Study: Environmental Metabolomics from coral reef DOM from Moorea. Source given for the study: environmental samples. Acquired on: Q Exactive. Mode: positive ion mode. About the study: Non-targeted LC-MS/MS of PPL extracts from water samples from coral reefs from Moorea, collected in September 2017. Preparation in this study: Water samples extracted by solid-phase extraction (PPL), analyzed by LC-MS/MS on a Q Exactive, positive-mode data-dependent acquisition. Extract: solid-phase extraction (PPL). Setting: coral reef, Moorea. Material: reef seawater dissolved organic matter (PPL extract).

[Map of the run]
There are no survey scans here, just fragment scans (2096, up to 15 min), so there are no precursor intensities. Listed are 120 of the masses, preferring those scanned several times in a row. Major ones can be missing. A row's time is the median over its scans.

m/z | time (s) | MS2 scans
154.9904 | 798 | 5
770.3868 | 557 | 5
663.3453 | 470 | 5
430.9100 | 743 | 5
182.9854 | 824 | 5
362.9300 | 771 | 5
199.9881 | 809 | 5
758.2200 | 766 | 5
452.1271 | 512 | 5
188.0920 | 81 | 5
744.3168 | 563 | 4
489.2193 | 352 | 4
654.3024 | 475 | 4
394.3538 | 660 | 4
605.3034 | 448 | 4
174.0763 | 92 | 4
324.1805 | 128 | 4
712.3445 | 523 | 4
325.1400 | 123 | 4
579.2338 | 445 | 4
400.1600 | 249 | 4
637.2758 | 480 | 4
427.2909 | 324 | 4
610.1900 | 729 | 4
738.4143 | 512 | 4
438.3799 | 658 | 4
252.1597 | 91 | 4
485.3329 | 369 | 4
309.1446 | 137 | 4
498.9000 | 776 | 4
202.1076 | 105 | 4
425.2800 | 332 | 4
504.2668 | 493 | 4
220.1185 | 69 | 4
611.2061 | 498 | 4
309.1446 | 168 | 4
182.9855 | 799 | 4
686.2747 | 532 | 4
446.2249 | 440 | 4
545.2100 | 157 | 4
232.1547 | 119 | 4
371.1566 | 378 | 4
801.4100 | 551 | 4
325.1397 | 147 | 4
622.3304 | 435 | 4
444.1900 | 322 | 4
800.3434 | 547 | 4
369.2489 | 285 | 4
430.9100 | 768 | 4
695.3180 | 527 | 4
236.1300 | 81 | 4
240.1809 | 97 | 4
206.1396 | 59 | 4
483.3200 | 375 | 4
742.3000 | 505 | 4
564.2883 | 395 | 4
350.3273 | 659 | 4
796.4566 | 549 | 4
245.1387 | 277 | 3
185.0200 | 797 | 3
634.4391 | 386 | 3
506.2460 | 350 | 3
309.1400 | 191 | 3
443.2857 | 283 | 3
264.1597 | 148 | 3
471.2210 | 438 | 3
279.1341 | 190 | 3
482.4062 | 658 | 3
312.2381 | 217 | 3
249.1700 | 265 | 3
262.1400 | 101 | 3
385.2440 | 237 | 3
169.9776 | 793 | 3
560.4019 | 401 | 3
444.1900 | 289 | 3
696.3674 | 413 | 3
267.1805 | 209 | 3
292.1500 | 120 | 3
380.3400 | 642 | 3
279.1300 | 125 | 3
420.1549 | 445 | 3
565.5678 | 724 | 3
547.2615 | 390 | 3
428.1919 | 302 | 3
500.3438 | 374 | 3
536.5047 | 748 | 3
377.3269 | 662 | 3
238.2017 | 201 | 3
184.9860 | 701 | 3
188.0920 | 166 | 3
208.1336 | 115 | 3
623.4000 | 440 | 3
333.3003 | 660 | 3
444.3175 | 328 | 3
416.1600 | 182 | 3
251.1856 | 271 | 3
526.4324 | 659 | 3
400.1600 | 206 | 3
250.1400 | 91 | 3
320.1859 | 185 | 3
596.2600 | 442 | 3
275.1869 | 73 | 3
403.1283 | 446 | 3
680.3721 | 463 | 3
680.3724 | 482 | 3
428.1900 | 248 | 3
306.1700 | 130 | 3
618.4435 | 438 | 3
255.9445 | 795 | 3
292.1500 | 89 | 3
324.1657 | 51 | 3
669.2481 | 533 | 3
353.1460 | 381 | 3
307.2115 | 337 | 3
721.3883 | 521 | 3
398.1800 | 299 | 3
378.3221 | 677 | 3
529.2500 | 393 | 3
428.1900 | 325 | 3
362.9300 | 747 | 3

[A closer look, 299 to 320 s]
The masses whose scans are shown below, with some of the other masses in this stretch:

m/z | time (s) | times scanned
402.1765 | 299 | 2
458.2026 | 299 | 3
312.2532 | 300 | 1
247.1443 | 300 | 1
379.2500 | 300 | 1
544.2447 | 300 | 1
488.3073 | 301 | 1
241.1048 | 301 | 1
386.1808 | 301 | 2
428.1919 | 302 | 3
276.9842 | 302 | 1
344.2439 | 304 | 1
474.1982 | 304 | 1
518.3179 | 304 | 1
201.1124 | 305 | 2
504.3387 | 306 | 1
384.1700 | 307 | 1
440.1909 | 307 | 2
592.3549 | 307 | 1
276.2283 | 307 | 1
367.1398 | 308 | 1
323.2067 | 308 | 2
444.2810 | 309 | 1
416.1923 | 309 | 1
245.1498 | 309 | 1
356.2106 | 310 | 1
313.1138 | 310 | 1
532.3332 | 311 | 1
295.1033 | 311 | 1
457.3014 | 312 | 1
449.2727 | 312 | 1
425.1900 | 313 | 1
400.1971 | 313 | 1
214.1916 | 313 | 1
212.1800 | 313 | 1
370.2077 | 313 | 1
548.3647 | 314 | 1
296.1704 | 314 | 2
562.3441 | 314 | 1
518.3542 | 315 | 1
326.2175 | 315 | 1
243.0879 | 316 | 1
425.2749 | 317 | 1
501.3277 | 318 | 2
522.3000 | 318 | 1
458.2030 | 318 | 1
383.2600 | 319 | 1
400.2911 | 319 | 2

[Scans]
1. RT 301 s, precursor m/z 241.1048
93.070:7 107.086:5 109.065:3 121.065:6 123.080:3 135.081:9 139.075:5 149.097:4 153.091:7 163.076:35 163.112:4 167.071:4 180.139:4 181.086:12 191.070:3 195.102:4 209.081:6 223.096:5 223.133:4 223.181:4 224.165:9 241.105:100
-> Likely formula C10H18O5 ([M+Na]+, ion C10H18NaO5+).
Fragment ions:
  m/z 241.105 precursor
  m/z 181.086 C10H13O3+
  m/z 167.071 C9H11O3+
  m/z 163.076 C10H11O2+
  m/z 153.091 C9H13O2+
  m/z 149.097 C10H13O+
  m/z 139.075 C8H11O2+
  m/z 135.081 C9H11O+
  m/z 123.080 C8H11O+
  m/z 121.065 C8H9O+
  m/z 109.065 C7H9O+
  m/z 107.086 C8H11+
  m/z 93.070 C7H9+

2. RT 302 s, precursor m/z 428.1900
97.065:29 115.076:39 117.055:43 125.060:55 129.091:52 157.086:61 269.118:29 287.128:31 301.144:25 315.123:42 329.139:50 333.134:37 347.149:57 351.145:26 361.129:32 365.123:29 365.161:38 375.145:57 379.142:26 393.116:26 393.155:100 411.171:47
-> Fragments with one fitting formula: 157.086 C8H13O3+, 129.091 C7H13O2+, 125.060 C7H9O2+, 117.055 C5H9O3+, 115.076 C6H11O2+, 97.065 C6H9O+. No formula scored well. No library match.

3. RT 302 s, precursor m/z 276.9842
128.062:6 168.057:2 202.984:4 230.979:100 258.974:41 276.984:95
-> Likely inorganic or metal-containing ion.

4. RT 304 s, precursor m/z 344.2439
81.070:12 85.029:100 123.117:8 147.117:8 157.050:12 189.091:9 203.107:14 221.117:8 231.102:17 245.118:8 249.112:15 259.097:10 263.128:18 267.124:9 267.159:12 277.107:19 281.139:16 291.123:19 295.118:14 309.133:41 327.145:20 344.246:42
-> Tentative composition C18H34NO5+.

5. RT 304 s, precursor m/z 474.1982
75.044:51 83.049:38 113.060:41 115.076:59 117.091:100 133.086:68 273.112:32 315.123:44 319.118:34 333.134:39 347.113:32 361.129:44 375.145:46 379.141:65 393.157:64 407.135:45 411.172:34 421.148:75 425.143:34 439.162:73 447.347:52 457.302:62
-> Composition C21H32NO11+; not identified further.
Fragment ions:
  m/z 439.162 C21H27O10+ loss of H2O + NH3
  m/z 407.135 C20H23O9+
  m/z 375.145 C20H23O7+
  m/z 361.129 C19H21O7+
  m/z 347.113 C18H19O7+
  m/z 333.134 C18H21O6+
  m/z 315.123 C18H19O5+
  m/z 133.086 C6H13O3+
  m/z 117.091 C6H13O2+
  m/z 115.076 C6H11O2+
  m/z 113.060 C6H9O2+
  m/z 83.049 C5H7O+
  m/z 75.044 C3H7O2+

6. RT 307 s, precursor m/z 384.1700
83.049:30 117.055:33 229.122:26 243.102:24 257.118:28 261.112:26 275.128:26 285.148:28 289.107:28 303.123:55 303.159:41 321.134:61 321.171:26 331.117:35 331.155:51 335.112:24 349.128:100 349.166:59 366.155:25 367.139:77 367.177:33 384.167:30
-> Likely metal adduct ion.

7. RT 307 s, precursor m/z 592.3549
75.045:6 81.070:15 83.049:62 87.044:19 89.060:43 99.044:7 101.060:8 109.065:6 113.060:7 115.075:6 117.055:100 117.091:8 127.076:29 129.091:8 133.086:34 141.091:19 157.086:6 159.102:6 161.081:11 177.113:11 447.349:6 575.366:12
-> Tentative composition C25H54NO14+. This scan alone may not settle the call.
Fragment ions:
  m/z 177.113 C8H17O4+
  m/z 161.081 C7H13O4+
  m/z 159.102 C8H15O3+
  m/z 157.086 C8H13O3+
  m/z 141.091 C8H13O2+
  m/z 133.086 C6H13O3+
  m/z 129.091 C7H13O2+
  m/z 127.076 C7H11O2+
  m/z 117.091 C6H13O2+
  m/z 117.055 C5H9O3+
  m/z 115.075 C6H11O2+
  m/z 113.060 C6H9O2+
  m/z 109.065 C7H9O+
  m/z 101.060 C5H9O2+
  m/z 99.044 C5H7O2+
  m/z 89.060 C4H9O2+
  m/z 87.044 C4H7O2+
  m/z 83.049 C5H7O+
  m/z 81.070 C6H9+
  m/z 75.045 C3H7O2+

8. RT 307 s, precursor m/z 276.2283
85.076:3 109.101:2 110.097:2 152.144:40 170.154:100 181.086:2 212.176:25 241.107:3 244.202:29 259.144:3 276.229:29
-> Neutral losses: CH4O to 244.202. Fragments with one fitting formula: 170.154 C10H20NO+, 152.144 C10H18N+. Tentative formulas, best first: C13H30N3O3+ 0.21. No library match.

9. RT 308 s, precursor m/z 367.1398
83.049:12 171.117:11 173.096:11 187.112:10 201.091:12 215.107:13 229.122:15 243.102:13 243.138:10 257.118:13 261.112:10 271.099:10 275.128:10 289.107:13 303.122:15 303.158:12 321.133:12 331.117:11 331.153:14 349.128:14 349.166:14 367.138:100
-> Tentative composition C18H23O8+. May be an in-source fragment.
Fragment ions:
  m/z 367.138 precursor
  m/z 349.128 C18H21O7+ loss of H2O
  m/z 303.122 C17H19O5+ loss of CH2O2 + H2O
  m/z 289.107 C16H17O5+ loss of C2H6O3
  m/z 275.128 C16H19O4+ loss of C2H4O4
  m/z 261.112 C15H17O4+
  m/z 257.118 C16H17O3+
  m/z 243.138 C16H19O2+
  m/z 243.102 C15H15O3+
  m/z 229.122 C15H17O2+
  m/z 215.107 C14H15O2+
  m/z 201.091 C13H13O2+
  m/z 187.112 C13H15O+
  m/z 173.096 C12H13O+
  m/z 171.117 C13H15+
  m/z 83.049 C5H7O+

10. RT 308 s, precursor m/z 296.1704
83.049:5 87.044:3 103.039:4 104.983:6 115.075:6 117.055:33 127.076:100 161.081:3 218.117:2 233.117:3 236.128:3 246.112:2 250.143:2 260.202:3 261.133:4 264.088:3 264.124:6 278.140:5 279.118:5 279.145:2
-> Likely formula C12H22O7 ([M+NH4]+, ion C12H26NO7+).
Fragment ions:
  m/z 127.076 C7H11O2+
  m/z 117.055 C5H9O3+
  m/z 115.075 C6H11O2+
  m/z 104.983 C2HO5+
  m/z 103.039 C4H7O3+
  m/z 83.049 C5H7O+

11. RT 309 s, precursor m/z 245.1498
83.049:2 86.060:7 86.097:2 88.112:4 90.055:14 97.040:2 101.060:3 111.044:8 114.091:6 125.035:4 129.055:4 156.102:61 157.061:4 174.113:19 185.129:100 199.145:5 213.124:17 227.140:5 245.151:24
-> Likely formula C11H20N2O4 ([M+H]+, ion C11H21N2O4+). Class: Carboxylic acids and derivatives.
Fragment ions:
  m/z 245.151 precursor
  m/z 227.140 C11H19N2O3+ loss of H2O
  m/z 213.124 C10H17N2O3+ loss of CH4O
  m/z 199.145 C10H19N2O2+ loss of CH2O2
  m/z 185.129 C9H17N2O2+ loss of C2H4O2
  m/z 174.113 C8H16NO3+ loss of C3H5NO
  m/z 156.102 C8H14NO2+ loss of C3H7NO2
  m/z 114.091 C6H12NO+
  m/z 111.044 C6H7O2+
  m/z 90.055 C3H8NO2+
  m/z 86.060 C4H8NO+

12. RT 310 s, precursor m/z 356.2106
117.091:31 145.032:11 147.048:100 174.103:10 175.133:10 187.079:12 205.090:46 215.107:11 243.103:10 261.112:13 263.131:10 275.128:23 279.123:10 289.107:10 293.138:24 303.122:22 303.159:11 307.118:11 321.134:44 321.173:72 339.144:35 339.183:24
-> Neutral losses: NH3 to 339.183, H2O + NH3 to 321.173. Fragments with one fitting formula: 174.103 C10H12N3+, 117.091 C6H13O2+. No formula scored well. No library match.

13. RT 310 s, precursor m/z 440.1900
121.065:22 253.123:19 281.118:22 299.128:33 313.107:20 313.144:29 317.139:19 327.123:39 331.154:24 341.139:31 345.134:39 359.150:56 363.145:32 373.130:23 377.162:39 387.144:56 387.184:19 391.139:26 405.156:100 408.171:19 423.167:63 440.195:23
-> Likely formula C21H26O9 ([M+NH4]+, ion C21H30NO9+).
Fragment ions:
  m/z 440.195 precursor
  m/z 405.156 C21H25O8+ loss of H2O + NH3
  m/z 391.139 C20H23O8+
  m/z 387.144 C21H23O7+ loss of 2 H2O + NH3
  m/z 373.130 C20H21O7+
  m/z 363.145 C19H23O7+ loss of C2H7NO2
  m/z 359.150 C20H23O6+
  m/z 345.134 C19H21O6+
  m/z 341.139 C20H21O5+
  m/z 331.154 C19H23O5+
  m/z 327.123 C19H19O5+
  m/z 317.139 C18H21O5+
  m/z 313.144 C19H21O4+
  m/z 313.107 C18H17O5+
  m/z 299.128 C18H19O4+
  m/z 281.118 C18H17O3+
  m/z 121.065 C8H9O+

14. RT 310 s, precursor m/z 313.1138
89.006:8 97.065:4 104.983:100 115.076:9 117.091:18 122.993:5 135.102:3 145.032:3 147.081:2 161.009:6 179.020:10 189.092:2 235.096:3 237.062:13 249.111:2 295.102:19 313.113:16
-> Likely formula C12H24O5S2 ([M+H]+, ion C12H25O5S2+).
Fragment ions:
  m/z 313.113 precursor
  m/z 237.062 C9H17O3S2+ loss of C3H8O2
  m/z 179.020 C6H11O2S2+
  m/z 161.009 C6H9OS2+
  m/z 122.993 C3H7OS2+
  m/z 117.091 C6H13O2+
  m/z 115.076 C6H11O2+
  m/z 97.065 C6H9O+
  m/z 89.006 C3H5OS+

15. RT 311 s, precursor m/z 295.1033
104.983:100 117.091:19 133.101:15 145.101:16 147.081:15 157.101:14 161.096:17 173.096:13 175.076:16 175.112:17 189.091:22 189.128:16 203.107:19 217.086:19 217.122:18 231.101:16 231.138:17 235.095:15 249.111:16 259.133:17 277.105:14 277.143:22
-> Tentative composition C12H23O4S2+. This ion alone may not settle the call.
Fragment ions:
  m/z 175.112 C12H15O+
  m/z 173.096 C12H13O+
  m/z 161.096 C11H13O+
  m/z 157.101 C12H13+
  m/z 147.081 C10H11O+
  m/z 145.101 C11H13+
  m/z 133.101 C10H13+
  m/z 117.091 C6H13O2+
  m/z 104.983 C3H5S2+

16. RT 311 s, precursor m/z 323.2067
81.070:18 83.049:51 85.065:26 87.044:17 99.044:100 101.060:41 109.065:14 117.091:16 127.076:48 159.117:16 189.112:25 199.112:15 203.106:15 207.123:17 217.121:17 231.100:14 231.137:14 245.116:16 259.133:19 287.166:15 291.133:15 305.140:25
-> Tentative composition C15H31O7+. This scan alone may not settle the call.
Fragment ions:
  m/z 207.123 C9H19O5+
  m/z 189.112 C9H17O4+
  m/z 159.117 C12H15+
  m/z 127.076 C7H11O2+
  m/z 117.091 C6H13O2+
  m/z 109.065 C7H9O+
  m/z 101.060 C5H9O2+
  m/z 99.044 C5H7O2+
  m/z 87.044 C4H7O2+
  m/z 85.065 C5H9O+
  m/z 83.049 C5H7O+
  m/z 81.070 C6H9+

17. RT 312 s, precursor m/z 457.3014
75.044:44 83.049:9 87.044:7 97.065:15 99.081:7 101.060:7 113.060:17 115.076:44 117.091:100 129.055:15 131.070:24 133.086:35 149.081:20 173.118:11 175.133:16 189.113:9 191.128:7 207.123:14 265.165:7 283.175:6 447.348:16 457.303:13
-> Likely formula C21H44O10 ([M+H]+, ion C21H45O10+).
Fragment ions:
  m/z 457.303 precursor
  m/z 283.175 C12H27O7+
  m/z 265.165 C12H25O6+
  m/z 207.123 C9H19O5+
  m/z 191.128 C9H19O4+
  m/z 189.113 C9H17O4+
  m/z 175.133 C9H19O3+
  m/z 173.118 C9H17O3+
  m/z 149.081 C6H13O4+
  m/z 133.086 C6H13O3+
  m/z 131.070 C6H11O3+
  m/z 129.055 C6H9O3+
  m/z 117.091 C6H13O2+
  m/z 115.076 C6H11O2+
  m/z 113.060 C6H9O2+
  m/z 101.060 C5H9O2+
  m/z 99.081 C6H11O+
  m/z 97.065 C6H9O+
  m/z 87.044 C4H7O2+
  m/z 83.049 C5H7O+
  m/z 75.044 C3H7O2+

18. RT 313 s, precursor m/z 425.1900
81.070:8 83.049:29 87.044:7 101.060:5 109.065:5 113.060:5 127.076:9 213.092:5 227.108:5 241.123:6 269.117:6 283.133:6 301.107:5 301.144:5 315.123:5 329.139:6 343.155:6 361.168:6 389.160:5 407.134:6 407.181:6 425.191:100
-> Fragments with one fitting formula: 127.076 C7H11O2+, 113.060 C6H9O2+, 109.065 C7H9O+, 101.060 C5H9O2+, 87.044 C4H7O2+, 83.049 C5H7O+, 81.070 C6H9+. No formula scored well. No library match.

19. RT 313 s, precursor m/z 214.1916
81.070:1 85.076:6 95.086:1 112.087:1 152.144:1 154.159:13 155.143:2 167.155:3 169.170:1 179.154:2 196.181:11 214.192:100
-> Composition C11H24N3O+; not identified further.
Fragment ions:
  m/z 214.192 precursor
  m/z 196.181 C11H22N3+ loss of H2O
  m/z 179.154 C11H19N2+ loss of H2O + NH3
  m/z 169.170 C10H21N2+ loss of CH3NO
  m/z 167.155 C10H19N2+ loss of CH5NO
  m/z 155.143 C10H19O+ loss of CH5N3
  m/z 154.159 C10H20N+ loss of CH4N2O
  m/z 152.144 C10H18N+ loss of CH6N2O
  m/z 112.087 C5H10N3+
  m/z 95.086 C7H11+
  m/z 85.076 C4H9N2+
  m/z 81.070 C6H9+

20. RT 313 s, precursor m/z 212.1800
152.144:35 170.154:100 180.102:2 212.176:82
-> No formula scored well. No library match.

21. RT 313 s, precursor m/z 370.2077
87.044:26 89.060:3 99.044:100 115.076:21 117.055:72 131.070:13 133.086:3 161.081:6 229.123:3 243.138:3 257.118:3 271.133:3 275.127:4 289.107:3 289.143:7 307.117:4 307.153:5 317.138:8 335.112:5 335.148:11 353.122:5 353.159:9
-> Likely formula C15H28O9 ([M+NH4]+, ion C15H32NO9+).
Fragment ions:
  m/z 161.081 C7H13O4+
  m/z 131.070 C6H11O3+
  m/z 117.055 C5H9O3+
  m/z 115.076 C6H11O2+
  m/z 99.044 C5H7O2+
  m/z 87.044 C4H7O2+
Chance of each structure for C15H28O9 [M+NH4]+:
  COC(=O)CCOCCOCCOCCOCCOCCC(=O)O: 0.10
  COC(=O)CCOCCOCCOCCOCCOCC(=O)OC: 0.04
  something else: 0.86

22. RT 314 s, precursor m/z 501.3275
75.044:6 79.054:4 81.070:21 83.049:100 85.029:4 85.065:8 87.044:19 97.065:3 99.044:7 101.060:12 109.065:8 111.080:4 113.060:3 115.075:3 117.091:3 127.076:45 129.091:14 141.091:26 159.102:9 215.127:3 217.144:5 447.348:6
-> Tentative composition C23H49O11+. This ion alone may not settle the call.
Fragment ions:
  m/z 217.144 C11H21O4+
  m/z 159.102 C8H15O3+
  m/z 141.091 C8H13O2+
  m/z 129.091 C7H13O2+
  m/z 127.076 C7H11O2+
  m/z 111.080 C7H11O+
  m/z 109.065 C7H9O+
  m/z 101.060 C5H9O2+
  m/z 99.044 C5H7O2+
  m/z 87.044 C4H7O2+
  m/z 85.065 C5H9O+
  m/z 85.029 C4H5O2+
  m/z 83.049 C5H7O+
  m/z 81.070 C6H9+
  m/z 75.044 C3H7O2+

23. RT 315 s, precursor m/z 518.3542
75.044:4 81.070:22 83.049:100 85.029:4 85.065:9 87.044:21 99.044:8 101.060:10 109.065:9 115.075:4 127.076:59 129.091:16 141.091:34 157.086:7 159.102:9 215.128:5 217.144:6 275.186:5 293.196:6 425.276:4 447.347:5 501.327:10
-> Likely formula C23H48O11 ([M+NH4]+, ion C23H52NO11+).
Fragment ions:
  m/z 501.327 C23H49O11+ loss of NH3
  m/z 425.276 C20H41O9+
  m/z 275.186 C14H27O5+
  m/z 217.144 C11H21O4+
  m/z 215.128 C11H19O4+
  m/z 159.102 C8H15O3+
  m/z 157.086 C8H13O3+
  m/z 141.091 C8H13O2+
  m/z 129.091 C7H13O2+
  m/z 127.076 C7H11O2+
  m/z 109.065 C7H9O+
  m/z 101.060 C5H9O2+
  m/z 99.044 C5H7O2+
  m/z 87.044 C4H7O2+
  m/z 85.065 C5H9O+
  m/z 83.049 C5H7O+
  m/z 81.070 C6H9+
  m/z 75.044 C3H7O2+

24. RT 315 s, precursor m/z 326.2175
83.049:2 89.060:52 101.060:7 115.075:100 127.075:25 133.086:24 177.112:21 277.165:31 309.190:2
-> Likely formula C14H28O7 ([M+NH4]+, ion C14H32NO7+).
Fragment ions:
  m/z 277.165 C13H25O6+
  m/z 177.112 C8H17O4+
  m/z 133.086 C6H13O3+
  m/z 127.075 C7H11O2+
  m/z 115.075 C6H11O2+
  m/z 101.060 C5H9O2+
  m/z 89.060 C4H9O2+

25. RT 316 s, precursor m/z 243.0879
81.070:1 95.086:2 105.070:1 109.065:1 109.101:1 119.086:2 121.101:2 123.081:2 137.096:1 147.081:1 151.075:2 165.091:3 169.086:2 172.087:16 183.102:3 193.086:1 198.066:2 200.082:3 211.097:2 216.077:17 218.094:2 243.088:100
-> Likely lumichrome, Cc1cc2nc3[nH]c(=O)[nH]c(=O)c3nc2cc1C or a close isomer (C12H10N4O2, [M+H]+).
Fragment ions:
  m/z 243.088 precursor
  m/z 216.077 C11H10N3O2+ loss of HCN
  m/z 200.082 C11H10N3O+ loss of HNCO
  m/z 198.066 C11H8N3O+ loss of CH3NO
  m/z 172.087 C10H10N3+ loss of C2HNO2
  m/z 147.081 C10H11O+ loss of C2N4O
  m/z 119.086 C9H11+
  m/z 105.070 C8H9+

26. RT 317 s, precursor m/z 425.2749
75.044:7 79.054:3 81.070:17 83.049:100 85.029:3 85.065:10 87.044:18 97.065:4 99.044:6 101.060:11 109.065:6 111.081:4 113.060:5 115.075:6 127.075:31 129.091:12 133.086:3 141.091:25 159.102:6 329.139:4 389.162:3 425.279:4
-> Tentative composition C20H41O9+.
Fragment ions:
  m/z 425.279 precursor
  m/z 159.102 C8H15O3+
  m/z 141.091 C8H13O2+
  m/z 129.091 C7H13O2+
  m/z 127.075 C7H11O2+
  m/z 115.075 C6H11O2+
  m/z 113.060 C6H9O2+
  m/z 109.065 C7H9O+
  m/z 101.060 C5H9O2+
  m/z 99.044 C5H7O2+
  m/z 97.065 C6H9O+
  m/z 87.044 C4H7O2+
  m/z 85.065 C5H9O+
  m/z 83.049 C5H7O+
  m/z 81.070 C6H9+
  m/z 75.044 C3H7O2+

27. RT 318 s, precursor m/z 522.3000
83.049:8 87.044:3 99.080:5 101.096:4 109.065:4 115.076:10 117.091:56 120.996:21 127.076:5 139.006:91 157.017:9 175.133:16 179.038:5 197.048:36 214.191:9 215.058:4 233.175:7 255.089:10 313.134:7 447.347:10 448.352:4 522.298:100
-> Tentative formulas, best first: C27H44N3O5S+ 0.64. Under C27H44N3O5S+: fragment formulas: 233.175 C12H25O4+, 214.191 C11H24N3O+, 197.048 C6H13O5S+, 179.038 C6H11O4S+, 175.133 C9H19O3+, 157.017 C3H9O5S+, 139.006 C3H7O4S+, 127.076 C7H11O2+, 120.996 C3H5O3S+, 117.091 C6H13O2+, 115.076 C6H11O2+, 109.065 C7H9O+, 101.096 C6H13O+, 99.080 C6H11O+, 83.049 C5H7O+. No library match.

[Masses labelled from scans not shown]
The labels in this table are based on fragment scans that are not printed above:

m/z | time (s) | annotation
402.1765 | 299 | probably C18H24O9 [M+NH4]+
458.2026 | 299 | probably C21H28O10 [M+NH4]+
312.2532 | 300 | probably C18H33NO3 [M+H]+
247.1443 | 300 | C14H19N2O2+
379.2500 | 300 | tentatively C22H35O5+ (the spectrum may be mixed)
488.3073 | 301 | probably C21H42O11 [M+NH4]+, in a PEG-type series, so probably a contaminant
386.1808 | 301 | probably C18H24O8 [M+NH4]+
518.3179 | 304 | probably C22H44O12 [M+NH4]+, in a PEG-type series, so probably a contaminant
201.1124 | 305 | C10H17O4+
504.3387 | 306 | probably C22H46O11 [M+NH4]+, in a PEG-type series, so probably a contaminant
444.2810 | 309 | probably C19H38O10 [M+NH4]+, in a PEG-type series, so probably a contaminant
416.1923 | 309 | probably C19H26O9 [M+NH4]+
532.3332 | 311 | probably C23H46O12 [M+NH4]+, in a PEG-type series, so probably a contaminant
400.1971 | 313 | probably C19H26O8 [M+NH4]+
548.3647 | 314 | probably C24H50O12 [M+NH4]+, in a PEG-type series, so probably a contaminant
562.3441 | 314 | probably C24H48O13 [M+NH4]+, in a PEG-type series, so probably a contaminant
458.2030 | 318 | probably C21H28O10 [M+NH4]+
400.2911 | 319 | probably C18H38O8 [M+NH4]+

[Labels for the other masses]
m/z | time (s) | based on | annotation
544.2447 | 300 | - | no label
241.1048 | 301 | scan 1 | probably C10H18O5 [M+Na]+
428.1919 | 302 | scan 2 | no label
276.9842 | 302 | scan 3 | probably an inorganic or metal-containing ion
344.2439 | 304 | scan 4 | tentatively C18H34NO5+
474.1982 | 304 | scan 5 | C21H32NO11+
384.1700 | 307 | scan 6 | probably a metal adduct ion
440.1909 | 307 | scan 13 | probably C21H26O9 [M+NH4]+
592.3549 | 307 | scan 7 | tentatively C25H54NO14+, in a PEG-type series, so probably a contaminant
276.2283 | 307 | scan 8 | no label
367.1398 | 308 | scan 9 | tentatively C18H23O8+
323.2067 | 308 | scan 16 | tentatively C15H31O7+
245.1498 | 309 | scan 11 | probably C11H20N2O4 [M+H]+
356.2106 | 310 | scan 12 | no label
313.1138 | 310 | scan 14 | probably C12H24O5S2 [M+H]+
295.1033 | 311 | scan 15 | tentatively C12H23O4S2+
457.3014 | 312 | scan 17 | probably C21H44O10 [M+H]+
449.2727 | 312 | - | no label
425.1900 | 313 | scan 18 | no label
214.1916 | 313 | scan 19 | C11H24N3O+
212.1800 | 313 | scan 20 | no label
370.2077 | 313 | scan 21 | probably C15H28O9 [M+NH4]+
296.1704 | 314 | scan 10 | probably C12H22O7 [M+NH4]+
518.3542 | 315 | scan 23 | probably C23H48O11 [M+NH4]+
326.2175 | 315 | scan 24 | probably C14H28O7 [M+NH4]+, in a PEG-type series, so probably a contaminant
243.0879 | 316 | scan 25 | likely lumichrome or an isomer, C12H10N4O2 [M+H]+
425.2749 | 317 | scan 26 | tentatively C20H41O9+
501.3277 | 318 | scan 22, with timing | probably [M+H]+ of the molecule that gives 518.3542 (C23H48O11)
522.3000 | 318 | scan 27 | no label
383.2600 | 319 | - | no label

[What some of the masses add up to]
- At 315 s, 2 masses probably come from one molecule, C23H48O11: 518.3542 [M+NH4]+ and 501.3277 [M+H]+.